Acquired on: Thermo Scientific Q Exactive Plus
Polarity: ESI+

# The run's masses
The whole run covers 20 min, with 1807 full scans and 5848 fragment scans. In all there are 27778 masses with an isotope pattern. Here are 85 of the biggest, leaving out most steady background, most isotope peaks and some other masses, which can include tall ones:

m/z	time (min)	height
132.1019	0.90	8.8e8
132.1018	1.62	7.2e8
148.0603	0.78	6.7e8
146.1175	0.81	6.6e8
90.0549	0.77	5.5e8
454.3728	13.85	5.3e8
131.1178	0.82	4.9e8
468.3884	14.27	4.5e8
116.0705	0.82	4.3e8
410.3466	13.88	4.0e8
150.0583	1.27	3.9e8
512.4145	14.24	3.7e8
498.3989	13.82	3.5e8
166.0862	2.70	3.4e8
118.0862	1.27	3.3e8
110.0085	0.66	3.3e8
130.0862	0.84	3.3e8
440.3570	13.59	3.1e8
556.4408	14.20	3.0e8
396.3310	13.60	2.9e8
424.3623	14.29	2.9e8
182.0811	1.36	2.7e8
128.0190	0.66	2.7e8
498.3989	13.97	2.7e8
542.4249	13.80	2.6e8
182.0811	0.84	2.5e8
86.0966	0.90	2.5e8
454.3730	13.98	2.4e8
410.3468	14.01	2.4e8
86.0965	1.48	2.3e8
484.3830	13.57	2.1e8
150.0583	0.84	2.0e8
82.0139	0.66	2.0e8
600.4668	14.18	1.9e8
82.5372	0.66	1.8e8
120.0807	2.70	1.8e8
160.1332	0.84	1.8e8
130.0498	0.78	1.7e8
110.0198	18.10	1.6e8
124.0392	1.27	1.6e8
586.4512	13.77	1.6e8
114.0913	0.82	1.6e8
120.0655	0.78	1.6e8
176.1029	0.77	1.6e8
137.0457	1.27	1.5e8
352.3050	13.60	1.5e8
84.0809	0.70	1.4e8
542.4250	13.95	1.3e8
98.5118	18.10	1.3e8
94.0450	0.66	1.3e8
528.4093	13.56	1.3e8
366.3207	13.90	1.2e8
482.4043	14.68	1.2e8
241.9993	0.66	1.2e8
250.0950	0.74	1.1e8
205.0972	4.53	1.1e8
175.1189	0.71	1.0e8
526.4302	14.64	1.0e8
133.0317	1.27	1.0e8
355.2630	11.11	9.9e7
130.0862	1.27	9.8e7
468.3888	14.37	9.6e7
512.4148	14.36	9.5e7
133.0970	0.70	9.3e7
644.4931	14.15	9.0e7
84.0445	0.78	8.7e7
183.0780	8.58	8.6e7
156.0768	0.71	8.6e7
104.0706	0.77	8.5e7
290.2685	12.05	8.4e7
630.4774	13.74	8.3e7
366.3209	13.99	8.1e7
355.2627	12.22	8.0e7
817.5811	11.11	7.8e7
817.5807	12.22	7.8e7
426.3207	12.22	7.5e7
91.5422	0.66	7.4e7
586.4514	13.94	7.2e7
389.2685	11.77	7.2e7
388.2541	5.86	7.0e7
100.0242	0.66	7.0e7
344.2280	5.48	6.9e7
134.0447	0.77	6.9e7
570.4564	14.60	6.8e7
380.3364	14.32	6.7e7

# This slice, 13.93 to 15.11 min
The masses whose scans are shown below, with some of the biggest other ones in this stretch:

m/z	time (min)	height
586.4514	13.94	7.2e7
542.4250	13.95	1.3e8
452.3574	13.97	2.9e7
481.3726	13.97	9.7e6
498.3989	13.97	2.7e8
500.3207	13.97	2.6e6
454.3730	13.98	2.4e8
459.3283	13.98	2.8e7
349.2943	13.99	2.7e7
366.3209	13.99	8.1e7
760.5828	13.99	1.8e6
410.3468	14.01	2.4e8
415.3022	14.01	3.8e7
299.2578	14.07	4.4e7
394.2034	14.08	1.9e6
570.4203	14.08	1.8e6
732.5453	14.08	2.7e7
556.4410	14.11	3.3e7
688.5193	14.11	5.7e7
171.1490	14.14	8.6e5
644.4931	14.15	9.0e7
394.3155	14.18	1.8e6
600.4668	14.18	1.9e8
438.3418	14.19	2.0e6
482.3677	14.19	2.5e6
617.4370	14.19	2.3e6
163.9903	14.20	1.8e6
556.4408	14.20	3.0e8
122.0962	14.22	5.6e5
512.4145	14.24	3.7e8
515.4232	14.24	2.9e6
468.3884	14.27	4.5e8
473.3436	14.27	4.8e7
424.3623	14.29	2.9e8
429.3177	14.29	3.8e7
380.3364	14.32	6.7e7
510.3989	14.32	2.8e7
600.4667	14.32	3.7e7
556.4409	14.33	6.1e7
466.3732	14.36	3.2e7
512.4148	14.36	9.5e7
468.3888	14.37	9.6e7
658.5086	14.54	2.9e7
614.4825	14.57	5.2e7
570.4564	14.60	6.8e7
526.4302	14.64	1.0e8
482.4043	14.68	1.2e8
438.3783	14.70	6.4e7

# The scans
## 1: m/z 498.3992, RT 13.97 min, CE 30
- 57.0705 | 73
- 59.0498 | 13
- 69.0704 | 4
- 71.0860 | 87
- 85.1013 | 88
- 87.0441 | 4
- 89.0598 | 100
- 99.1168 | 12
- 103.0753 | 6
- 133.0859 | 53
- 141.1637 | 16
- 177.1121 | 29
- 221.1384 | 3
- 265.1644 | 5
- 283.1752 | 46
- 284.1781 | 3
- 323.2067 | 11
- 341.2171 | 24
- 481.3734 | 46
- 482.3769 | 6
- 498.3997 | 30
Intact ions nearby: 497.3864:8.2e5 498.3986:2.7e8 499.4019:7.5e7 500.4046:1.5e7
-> [M+NH4]+ of C25H52O8; a weak lead is CCCCCCCCCCCOCCOCCOCCOCCOCCOCCOCCO or something close to it. Class: Organooxygen compounds.
Peak assignments:
  498.3997 C25H56NO8+ (precursor)
  481.3734 C25H53O8+
  341.2171 C15H33O8+
  283.1752 C12H27O7+
  265.1644 C12H25O6+
  177.1121 C8H17O4+
  141.1637 C10H21+
  103.0753 C5H11O2+
  99.1168 C7H15+
  89.0598 C4H9O2+
  87.0441 C4H7O2+
  85.1013 C6H13+
  71.0860 C5H11+
  59.0498 C3H7O+
  57.0705 C4H9+

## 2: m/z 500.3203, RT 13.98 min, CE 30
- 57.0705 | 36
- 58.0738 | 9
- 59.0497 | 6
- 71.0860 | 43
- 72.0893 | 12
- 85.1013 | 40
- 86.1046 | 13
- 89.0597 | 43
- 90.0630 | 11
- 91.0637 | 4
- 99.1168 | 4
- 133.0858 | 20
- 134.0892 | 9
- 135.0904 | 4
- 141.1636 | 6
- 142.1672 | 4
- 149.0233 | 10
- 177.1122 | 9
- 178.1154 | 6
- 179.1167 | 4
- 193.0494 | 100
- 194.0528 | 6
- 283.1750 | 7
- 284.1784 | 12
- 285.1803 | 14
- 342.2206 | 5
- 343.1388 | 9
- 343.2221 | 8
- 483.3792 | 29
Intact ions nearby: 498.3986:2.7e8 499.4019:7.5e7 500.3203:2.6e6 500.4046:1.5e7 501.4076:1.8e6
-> By mass alone: 141.1636 C10H21+, 89.0597 C4H9O2+, 85.1013 C6H13+, 71.0860 C5H11+, 59.0497 C3H7O+, 57.0705 C4H9+. Commonly read as 89.0597 (polyethylene glycol unit), though other structures fit. The spectrum may be mixed.

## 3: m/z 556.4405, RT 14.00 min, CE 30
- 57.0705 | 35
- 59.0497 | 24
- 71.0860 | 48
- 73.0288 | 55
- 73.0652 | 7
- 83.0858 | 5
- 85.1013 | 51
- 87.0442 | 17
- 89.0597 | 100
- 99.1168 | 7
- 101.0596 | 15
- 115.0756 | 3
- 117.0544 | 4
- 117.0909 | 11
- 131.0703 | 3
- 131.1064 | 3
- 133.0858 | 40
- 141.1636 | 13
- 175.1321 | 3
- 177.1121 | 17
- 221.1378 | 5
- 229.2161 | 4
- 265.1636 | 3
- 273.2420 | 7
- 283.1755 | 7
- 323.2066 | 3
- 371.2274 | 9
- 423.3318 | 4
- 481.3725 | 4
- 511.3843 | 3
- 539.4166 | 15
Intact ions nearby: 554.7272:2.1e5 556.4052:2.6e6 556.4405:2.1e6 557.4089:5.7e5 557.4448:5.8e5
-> Likely formula C28H58O9 ([M+NH4]+, ion C28H62NO9+). Class: Organooxygen compounds.
Ranked candidates for C28H58O9 [M+NH4]+:
  CCCCCCCCCCOCC(C)OCC(C)OCCOCCOCCOCCOCCOCCO, p=0.43
  Octaethylene glycol monododecyl ether, CCCCCCCCCCCCOCCOCCOCCOCCOCCOCCOCCOCCO, p=0.05
  other, p=0.52
Peak assignments:
  539.4166 C28H59O9+
  481.3725 C25H53O8+
  423.3318 C22H47O7+
  371.2274 C16H35O9+
  283.1755 C12H27O7+
  273.2420 C16H33O3+
  229.2161 C14H29O2+
  221.1378 C10H21O5+
  177.1121 C8H17O4+
  141.1636 C10H21+
  117.0909 C6H13O2+
  101.0596 C5H9O2+
  99.1168 C7H15+
  89.0597 C4H9O2+
  87.0442 C4H7O2+
  85.1013 C6H13+
  83.0858 C6H11+
  73.0652 C4H9O+
  73.0288 C3H5O2+
  71.0860 C5H11+
  59.0497 C3H7O+
  57.0705 C4H9+

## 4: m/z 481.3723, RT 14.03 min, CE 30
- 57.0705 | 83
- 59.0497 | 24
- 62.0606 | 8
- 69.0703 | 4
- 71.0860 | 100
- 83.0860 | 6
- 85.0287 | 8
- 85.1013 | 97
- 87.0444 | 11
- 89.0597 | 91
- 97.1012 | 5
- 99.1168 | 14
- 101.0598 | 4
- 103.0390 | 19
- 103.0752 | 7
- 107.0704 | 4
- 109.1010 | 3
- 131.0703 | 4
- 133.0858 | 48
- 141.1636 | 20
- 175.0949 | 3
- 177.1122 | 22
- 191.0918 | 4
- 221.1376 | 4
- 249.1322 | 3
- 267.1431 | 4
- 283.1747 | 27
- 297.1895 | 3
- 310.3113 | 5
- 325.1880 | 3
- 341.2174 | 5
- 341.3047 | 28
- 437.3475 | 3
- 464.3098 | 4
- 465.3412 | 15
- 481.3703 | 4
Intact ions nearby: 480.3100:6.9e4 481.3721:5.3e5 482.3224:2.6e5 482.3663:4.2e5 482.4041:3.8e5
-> Comes out with scan 1, and together they fit one molecule, C25H52O8, as [M+NH4]+ there and [M+H]+ here. So this ion is probably C25H53O8+.
Peak assignments:
  481.3703 C25H53O8+ (precursor)
  465.3412 C24H49O8+
  341.2174 C15H33O8+
  283.1747 C12H27O7+
  267.1431 C11H23O7+
  221.1376 C10H21O5+
  177.1122 C8H17O4+
  141.1636 C10H21+
  107.0704 C4H11O3+
  103.0752 C5H11O2+
  103.0390 C4H7O3+
  101.0598 C5H9O2+
  99.1168 C7H15+
  97.1012 C7H13+
  89.0597 C4H9O2+
  87.0444 C4H7O2+
  85.1013 C6H13+
  85.0287 C4H5O2+
  83.0860 C6H11+
  71.0860 C5H11+
  59.0497 C3H7O+
  57.0705 C4H9+

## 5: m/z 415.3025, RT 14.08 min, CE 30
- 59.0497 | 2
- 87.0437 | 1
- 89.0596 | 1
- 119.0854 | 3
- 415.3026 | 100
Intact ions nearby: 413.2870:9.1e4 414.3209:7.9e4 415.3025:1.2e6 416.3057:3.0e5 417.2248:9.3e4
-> Likely formula C21H44O6 ([M+Na]+, ion C21H44NaO6+). Class: Organooxygen compounds. Another ion of the same compound would help confirm this.
Peak assignments:
  415.3026 C21H44NaO6+ (precursor)
  119.0854 C9H11+
  87.0437 C4H7O2+
  59.0497 C3H7O+

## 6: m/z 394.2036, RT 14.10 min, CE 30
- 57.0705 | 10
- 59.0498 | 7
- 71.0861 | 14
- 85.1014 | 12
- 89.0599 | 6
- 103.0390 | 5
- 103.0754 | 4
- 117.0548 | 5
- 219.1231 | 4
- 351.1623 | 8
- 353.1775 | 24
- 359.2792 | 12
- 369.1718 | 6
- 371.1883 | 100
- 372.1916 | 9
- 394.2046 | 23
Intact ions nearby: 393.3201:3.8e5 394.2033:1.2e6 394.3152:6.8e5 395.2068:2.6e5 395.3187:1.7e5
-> By mass alone: 117.0548 C5H9O3+, 89.0599 C4H9O2+, 85.1014 C6H13+, 71.0861 C5H11+, 59.0498 C3H7O+, 57.0705 C4H9+.

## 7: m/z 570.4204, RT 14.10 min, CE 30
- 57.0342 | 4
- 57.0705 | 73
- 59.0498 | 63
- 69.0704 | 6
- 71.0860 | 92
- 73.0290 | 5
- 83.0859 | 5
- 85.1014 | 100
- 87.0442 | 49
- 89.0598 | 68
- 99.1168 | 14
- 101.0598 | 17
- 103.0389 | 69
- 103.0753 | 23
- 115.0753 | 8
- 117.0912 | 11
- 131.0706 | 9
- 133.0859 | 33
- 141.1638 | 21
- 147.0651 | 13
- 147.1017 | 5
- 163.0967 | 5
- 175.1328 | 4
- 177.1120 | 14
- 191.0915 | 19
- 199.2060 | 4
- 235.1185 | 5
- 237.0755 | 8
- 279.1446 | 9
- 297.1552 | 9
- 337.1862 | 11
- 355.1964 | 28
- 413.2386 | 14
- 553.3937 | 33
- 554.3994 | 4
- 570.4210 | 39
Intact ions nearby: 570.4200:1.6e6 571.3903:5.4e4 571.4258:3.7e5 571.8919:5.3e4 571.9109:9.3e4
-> Likely formula C28H56O10 ([M+NH4]+, ion C28H60NO10+). Class: Carboxylic acids and derivatives.
Peak assignments:
  570.4210 C28H60NO10+ (precursor)
  553.3937 C28H57O10+
  413.2386 C18H37O10+
  355.1964 C15H31O9+
  297.1552 C12H25O8+
  279.1446 C12H23O7+
  237.0755 C12H13O5+
  235.1185 C10H19O6+
  191.0915 C8H15O5+
  177.1120 C8H17O4+
  163.0967 C7H15O4+
  147.1017 C7H15O3+
  147.0651 C6H11O4+
  141.1638 C10H21+
  131.0706 C6H11O3+
  117.0912 C6H13O2+
  115.0753 C6H11O2+
  103.0753 C5H11O2+
  103.0389 C4H7O3+
  101.0598 C5H9O2+
  99.1168 C7H15+
  89.0598 C4H9O2+
  87.0442 C4H7O2+
  85.1014 C6H13+
  83.0859 C6H11+
  73.0290 C3H5O2+
  71.0860 C5H11+
  69.0704 C5H9+
  59.0498 C3H7O+
  57.0705 C4H9+
  57.0342 C3H5O+

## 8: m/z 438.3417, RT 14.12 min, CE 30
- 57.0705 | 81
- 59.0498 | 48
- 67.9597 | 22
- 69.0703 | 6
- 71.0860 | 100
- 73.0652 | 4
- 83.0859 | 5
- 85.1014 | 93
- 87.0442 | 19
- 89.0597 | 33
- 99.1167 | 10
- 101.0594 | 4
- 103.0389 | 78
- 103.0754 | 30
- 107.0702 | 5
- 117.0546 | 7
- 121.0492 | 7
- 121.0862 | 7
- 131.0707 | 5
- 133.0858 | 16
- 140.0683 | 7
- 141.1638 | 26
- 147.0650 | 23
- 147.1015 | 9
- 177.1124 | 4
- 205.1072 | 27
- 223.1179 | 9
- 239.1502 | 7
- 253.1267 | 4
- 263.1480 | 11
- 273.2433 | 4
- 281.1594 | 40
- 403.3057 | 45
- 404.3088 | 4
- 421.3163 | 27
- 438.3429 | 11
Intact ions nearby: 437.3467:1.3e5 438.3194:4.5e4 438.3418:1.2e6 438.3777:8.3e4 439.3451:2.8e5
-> Likely formula C22H44O7 ([M+NH4]+, ion C22H48NO7+).
Peak assignments:
  438.3429 C22H48NO7+ (precursor)
  421.3163 C22H45O7+
  403.3057 C22H43O6+
  281.1594 C12H25O7+
  273.2433 C16H33O3+
  223.1179 C9H19O6+
  205.1072 C9H17O5+
  177.1124 C8H17O4+
  147.1015 C7H15O3+
  147.0650 C6H11O4+
  141.1638 C10H21+
  131.0707 C6H11O3+
  121.0862 C5H13O3+
  121.0492 C4H9O4+
  117.0546 C5H9O3+
  107.0702 C4H11O3+
  103.0754 C5H11O2+
  103.0389 C4H7O3+
  101.0594 C5H9O2+
  99.1167 C7H15+
  89.0597 C4H9O2+
  87.0442 C4H7O2+
  85.1014 C6H13+
  83.0859 C6H11+
  73.0652 C4H9O+
  71.0860 C5H11+
  69.0703 C5H9+
  59.0498 C3H7O+
  57.0705 C4H9+

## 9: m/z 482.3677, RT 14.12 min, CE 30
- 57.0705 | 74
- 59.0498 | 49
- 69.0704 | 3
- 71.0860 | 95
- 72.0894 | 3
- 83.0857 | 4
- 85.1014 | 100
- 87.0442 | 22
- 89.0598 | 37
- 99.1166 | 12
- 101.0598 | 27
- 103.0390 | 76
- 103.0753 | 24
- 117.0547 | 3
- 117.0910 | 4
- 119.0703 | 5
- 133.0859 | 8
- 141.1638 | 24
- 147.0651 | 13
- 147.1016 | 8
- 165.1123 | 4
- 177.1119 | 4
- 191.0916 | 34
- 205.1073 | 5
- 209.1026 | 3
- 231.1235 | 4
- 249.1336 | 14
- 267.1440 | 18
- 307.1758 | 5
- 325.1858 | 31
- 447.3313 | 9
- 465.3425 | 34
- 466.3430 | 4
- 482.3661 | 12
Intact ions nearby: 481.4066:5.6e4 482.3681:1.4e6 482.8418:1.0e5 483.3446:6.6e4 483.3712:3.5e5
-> Likely formula C24H48O8 ([M+NH4]+, ion C24H52NO8+). Class: Carboxylic acids and derivatives.
Peak assignments:
  482.3661 C24H52NO8+ (precursor)
  465.3425 C24H49O8+
  447.3313 C24H47O7+
  325.1858 C14H29O8+
  267.1440 C11H23O7+
  249.1336 C11H21O6+
  205.1073 C9H17O5+
  191.0916 C8H15O5+
  147.1016 C7H15O3+
  147.0651 C6H11O4+
  141.1638 C10H21+
  119.0703 C5H11O3+
  117.0910 C6H13O2+
  103.0753 C5H11O2+
  103.0390 C4H7O3+
  101.0598 C5H9O2+
  99.1166 C7H15+
  89.0598 C4H9O2+
  87.0442 C4H7O2+
  85.1014 C6H13+
  83.0857 C6H11+
  71.0860 C5H11+
  59.0498 C3H7O+
  57.0705 C4H9+

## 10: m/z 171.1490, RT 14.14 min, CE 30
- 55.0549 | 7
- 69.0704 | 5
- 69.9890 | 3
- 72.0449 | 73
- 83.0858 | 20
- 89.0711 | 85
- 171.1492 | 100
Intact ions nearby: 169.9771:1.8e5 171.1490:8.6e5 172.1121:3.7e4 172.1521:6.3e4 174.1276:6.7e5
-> Likely formula C9H18N2O ([M+H]+, ion C9H19N2O+).
Ranked candidates for C9H18N2O [M+H]+:
  3-Cyclohexyl-1,1-dimethylurea, CN(C)C(=O)NC1CCCCC1, p=0.28
  other, p=0.72
Peak assignments:
  171.1492 C9H19N2O+ (precursor)
  89.0711 C3H9N2O+
  83.0858 C6H11+
  72.0449 C3H6NO+
  69.0704 C5H9+
  55.0549 C4H7+

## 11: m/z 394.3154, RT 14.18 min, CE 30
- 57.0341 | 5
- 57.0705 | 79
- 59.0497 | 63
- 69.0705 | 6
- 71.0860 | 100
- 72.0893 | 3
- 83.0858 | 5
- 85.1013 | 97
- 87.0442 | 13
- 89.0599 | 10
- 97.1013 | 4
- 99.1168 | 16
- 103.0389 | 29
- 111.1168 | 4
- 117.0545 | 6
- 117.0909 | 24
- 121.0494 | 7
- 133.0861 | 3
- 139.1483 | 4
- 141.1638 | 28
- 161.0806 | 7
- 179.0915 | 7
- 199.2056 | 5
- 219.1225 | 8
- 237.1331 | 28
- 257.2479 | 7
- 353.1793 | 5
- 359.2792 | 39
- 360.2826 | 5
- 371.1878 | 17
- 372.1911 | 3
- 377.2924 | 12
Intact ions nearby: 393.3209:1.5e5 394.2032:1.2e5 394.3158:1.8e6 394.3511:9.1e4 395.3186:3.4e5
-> Likely formula C20H40O6 ([M+NH4]+, ion C20H44NO6+).
Peak assignments:
  359.2792 C20H39O5+
  257.2479 C16H33O2+
  237.1331 C10H21O6+
  199.2056 C13H27O+
  179.0915 C7H15O5+
  161.0806 C7H13O4+
  141.1638 C10H21+
  121.0494 C4H9O4+
  117.0909 C6H13O2+
  117.0545 C5H9O3+
  111.1168 C8H15+
  103.0389 C4H7O3+
  99.1168 C7H15+
  89.0599 C4H9O2+
  87.0442 C4H7O2+
  85.1013 C6H13+
  83.0858 C6H11+
  71.0860 C5H11+
  69.0705 C5H9+
  59.0497 C3H7O+
  57.0705 C4H9+
  57.0341 C3H5O+

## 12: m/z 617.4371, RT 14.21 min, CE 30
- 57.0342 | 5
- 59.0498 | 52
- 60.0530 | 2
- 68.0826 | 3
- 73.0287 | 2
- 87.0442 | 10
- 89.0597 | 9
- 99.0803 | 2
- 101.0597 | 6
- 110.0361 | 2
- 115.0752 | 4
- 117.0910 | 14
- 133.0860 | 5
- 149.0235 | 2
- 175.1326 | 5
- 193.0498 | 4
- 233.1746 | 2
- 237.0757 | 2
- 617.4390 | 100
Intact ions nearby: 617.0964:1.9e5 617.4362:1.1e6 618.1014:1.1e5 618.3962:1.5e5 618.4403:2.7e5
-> By mass alone: 117.0910 C6H13O2+, 115.0752 C6H11O2+, 101.0597 C5H9O2+, 89.0597 C4H9O2+, 87.0442 C4H7O2+, 59.0498 C3H7O+. Commonly read as 89.0597 (polyethylene glycol unit), though other structures fit.

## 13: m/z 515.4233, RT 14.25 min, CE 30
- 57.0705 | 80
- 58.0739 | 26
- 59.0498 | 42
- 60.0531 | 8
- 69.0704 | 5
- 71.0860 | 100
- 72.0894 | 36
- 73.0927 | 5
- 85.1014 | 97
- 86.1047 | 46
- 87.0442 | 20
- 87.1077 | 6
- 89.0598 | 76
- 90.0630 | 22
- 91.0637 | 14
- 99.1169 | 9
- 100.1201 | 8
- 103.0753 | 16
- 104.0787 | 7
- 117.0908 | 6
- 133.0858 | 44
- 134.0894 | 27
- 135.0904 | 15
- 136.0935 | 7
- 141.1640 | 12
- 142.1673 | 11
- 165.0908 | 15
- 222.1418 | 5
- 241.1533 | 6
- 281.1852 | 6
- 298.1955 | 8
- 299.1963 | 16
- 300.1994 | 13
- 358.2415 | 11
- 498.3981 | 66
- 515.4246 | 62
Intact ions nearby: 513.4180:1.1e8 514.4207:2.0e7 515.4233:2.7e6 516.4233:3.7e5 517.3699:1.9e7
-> Precursor loses NH3 to 498.3981. By mass alone: 141.1640 C10H21+, 103.0753 C5H11O2+, 99.1169 C7H15+, 89.0598 C4H9O2+, 87.0442 C4H7O2+, 85.1014 C6H13+, 71.0860 C5H11+, 69.0704 C5H9+, 59.0498 C3H7O+, 57.0705 C4H9+. Commonly read as 89.0598 (polyethylene glycol unit), though other structures fit.

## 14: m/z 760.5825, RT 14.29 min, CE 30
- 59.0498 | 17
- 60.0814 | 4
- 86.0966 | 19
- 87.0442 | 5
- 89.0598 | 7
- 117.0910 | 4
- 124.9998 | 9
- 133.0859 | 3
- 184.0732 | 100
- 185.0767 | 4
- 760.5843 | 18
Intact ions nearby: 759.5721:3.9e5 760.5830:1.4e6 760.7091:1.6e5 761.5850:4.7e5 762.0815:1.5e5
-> Fragments are those of a phosphatidylcholine. Mass fits PC 34:1, C42H82NO8P, as [M+H]+. Sum composition; the individual chains are not resolved.
Peak assignments:
  760.5843 C42H83NO8P+ (precursor)
  184.0732 C5H15NO4P+
  124.9998 C2H6O4P+
  117.0910 C6H13O2+
  87.0442 C4H7O2+
  86.0966 C5H12N+
  60.0814 C3H10N+
  59.0498 C3H7O+

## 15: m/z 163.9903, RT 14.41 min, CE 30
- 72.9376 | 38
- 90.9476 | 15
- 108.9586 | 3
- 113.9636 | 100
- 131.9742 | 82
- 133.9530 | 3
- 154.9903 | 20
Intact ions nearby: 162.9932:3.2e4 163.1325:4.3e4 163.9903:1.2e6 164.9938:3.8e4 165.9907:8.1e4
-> Reads as inorganic or metal-containing ion.

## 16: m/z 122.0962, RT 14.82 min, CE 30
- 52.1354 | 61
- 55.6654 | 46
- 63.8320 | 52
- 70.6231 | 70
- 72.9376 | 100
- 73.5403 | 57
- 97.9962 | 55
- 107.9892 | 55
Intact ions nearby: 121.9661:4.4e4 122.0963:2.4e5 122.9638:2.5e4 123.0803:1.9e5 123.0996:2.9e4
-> Tentative composition C8H12N+. Much of the strong signal is not assigned to this ion.

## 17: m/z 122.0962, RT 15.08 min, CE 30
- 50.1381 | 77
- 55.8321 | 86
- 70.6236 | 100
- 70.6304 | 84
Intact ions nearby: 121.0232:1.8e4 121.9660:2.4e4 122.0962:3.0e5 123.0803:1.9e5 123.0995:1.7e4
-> Tentative composition C8H12N+. This scan alone may not settle the call. Much of the strong signal is not assigned to this ion.

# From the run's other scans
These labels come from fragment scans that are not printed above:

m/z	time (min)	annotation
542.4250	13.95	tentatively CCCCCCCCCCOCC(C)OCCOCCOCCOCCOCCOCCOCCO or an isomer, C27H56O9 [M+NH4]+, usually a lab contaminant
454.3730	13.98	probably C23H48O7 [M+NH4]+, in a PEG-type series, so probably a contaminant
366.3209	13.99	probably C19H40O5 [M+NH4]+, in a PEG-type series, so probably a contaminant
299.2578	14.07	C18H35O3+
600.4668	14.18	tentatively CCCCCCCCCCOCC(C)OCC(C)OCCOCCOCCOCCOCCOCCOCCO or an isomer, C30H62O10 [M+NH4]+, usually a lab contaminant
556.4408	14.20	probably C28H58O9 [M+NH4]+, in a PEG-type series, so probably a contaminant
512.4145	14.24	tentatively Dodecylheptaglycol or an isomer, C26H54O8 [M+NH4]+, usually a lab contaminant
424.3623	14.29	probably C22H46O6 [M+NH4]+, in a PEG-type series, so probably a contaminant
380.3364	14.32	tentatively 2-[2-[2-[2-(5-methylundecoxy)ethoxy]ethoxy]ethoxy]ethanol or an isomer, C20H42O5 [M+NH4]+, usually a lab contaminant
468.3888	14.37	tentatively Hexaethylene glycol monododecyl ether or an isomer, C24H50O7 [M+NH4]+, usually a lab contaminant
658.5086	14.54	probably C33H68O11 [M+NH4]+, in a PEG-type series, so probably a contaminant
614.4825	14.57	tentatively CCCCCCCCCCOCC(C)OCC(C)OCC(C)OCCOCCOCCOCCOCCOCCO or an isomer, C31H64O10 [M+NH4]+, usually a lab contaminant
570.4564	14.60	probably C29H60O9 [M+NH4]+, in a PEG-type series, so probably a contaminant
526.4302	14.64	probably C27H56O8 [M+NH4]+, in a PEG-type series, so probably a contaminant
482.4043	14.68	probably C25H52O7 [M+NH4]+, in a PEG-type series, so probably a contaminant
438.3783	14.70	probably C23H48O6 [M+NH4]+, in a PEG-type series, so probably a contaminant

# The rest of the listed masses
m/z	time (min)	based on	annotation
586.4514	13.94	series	probably an ethoxylated polymer, in a series 44.026 Da apart in neutral mass
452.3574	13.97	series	probably an ethoxylated polymer, in a series 44.026 Da apart in neutral mass
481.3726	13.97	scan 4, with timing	probably [M+H]+ of the molecule that gives 498.3989 (tentatively CCCCCCCCCCCOCCOCCOCCOCCOCCOCCOCCO or an isomer), usually a lab contaminant
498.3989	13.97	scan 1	tentatively CCCCCCCCCCCOCCOCCOCCOCCOCCOCCOCCO or an isomer, C25H52O8 [M+NH4]+, usually a lab contaminant
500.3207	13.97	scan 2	unknown
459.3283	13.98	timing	probably [M+Na]+ of the molecule that gives 454.3730 (C23H48O7), in a PEG-type series, so probably a contaminant
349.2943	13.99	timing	probably [M+H]+ of the molecule that gives 366.3209 (C19H40O5), in a PEG-type series, so probably a contaminant
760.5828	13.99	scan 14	PC 34:1, C42H82NO8P [M+H]+
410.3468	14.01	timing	probably [M+NH4]+ of the molecule that gives 415.3022 (C21H44O6), in a PEG-type series, so probably a contaminant
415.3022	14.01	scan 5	probably C21H44O6 [M+Na]+, in a PEG-type series, so probably a contaminant
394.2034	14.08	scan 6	unknown
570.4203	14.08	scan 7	probably C28H56O10 [M+NH4]+
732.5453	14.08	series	probably an ethoxylated polymer, in a series 44.026 Da apart in neutral mass
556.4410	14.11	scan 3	probably C28H58O9 [M+NH4]+
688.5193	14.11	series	probably an ethoxylated polymer, in a series 44.026 Da apart in neutral mass
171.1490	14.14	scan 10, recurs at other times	probably C9H18N2O [M+H]+ (perhaps background, or a peak's tail)
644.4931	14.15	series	probably an ethoxylated polymer, in a series 44.026 Da apart in neutral mass
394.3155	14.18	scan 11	probably C20H40O6 [M+NH4]+
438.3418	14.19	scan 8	probably C22H44O7 [M+NH4]+
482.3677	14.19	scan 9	probably C24H48O8 [M+NH4]+, in a PEG-type series, so probably a contaminant
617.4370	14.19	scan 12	unknown
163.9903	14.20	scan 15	probably an inorganic or metal-containing ion
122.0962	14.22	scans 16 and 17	tentatively C8H12N+ (the spectrum may be mixed)
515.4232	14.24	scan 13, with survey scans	probably an isotope peak of 512.4145
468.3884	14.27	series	probably an ethoxylated polymer, in a series 44.026 Da apart in neutral mass
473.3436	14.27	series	probably an ethoxylated polymer, in a series 44.026 Da apart in neutral mass
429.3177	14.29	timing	probably [M+Na]+ of the molecule that gives 424.3623 (C22H46O6), in a PEG-type series, so probably a contaminant
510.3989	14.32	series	probably an ethoxylated polymer, in a series 44.026 Da apart in neutral mass
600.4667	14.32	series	probably an ethoxylated polymer, in a series 44.026 Da apart in neutral mass
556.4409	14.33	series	probably an ethoxylated polymer, in a series 44.026 Da apart in neutral mass
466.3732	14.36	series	probably an ethoxylated polymer, in a series 44.026 Da apart in neutral mass
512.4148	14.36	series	probably an ethoxylated polymer, in a series 44.026 Da apart in neutral mass

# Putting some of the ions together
- At 13.97 min, 2 masses probably come from one molecule, tentatively CCCCCCCCCCCOCCOCCOCCOCCOCCOCCOCCO or an isomer (C25H52O8), usually a lab contaminant: 498.3989 [M+NH4]+ and 481.3726 [M+H]+.
- At 13.98 min, 2 masses probably come from one molecule, C23H48O7, in a PEG-type series, so probably a contaminant: 454.3730 [M+NH4]+ and 459.3283 [M+Na]+.
- At 13.99 min, 2 masses probably come from one molecule, C19H40O5, in a PEG-type series, so probably a contaminant: 366.3209 [M+NH4]+ and 349.2943 [M+H]+.
- At 14.01 min, 2 masses probably come from one molecule, C21H44O6, in a PEG-type series, so probably a contaminant: 415.3022 [M+Na]+ and 410.3468 [M+NH4]+.
- At 14.29 min, 2 masses probably come from one molecule, C22H46O6, in a PEG-type series, so probably a contaminant: 424.3623 [M+NH4]+ and 429.3177 [M+Na]+.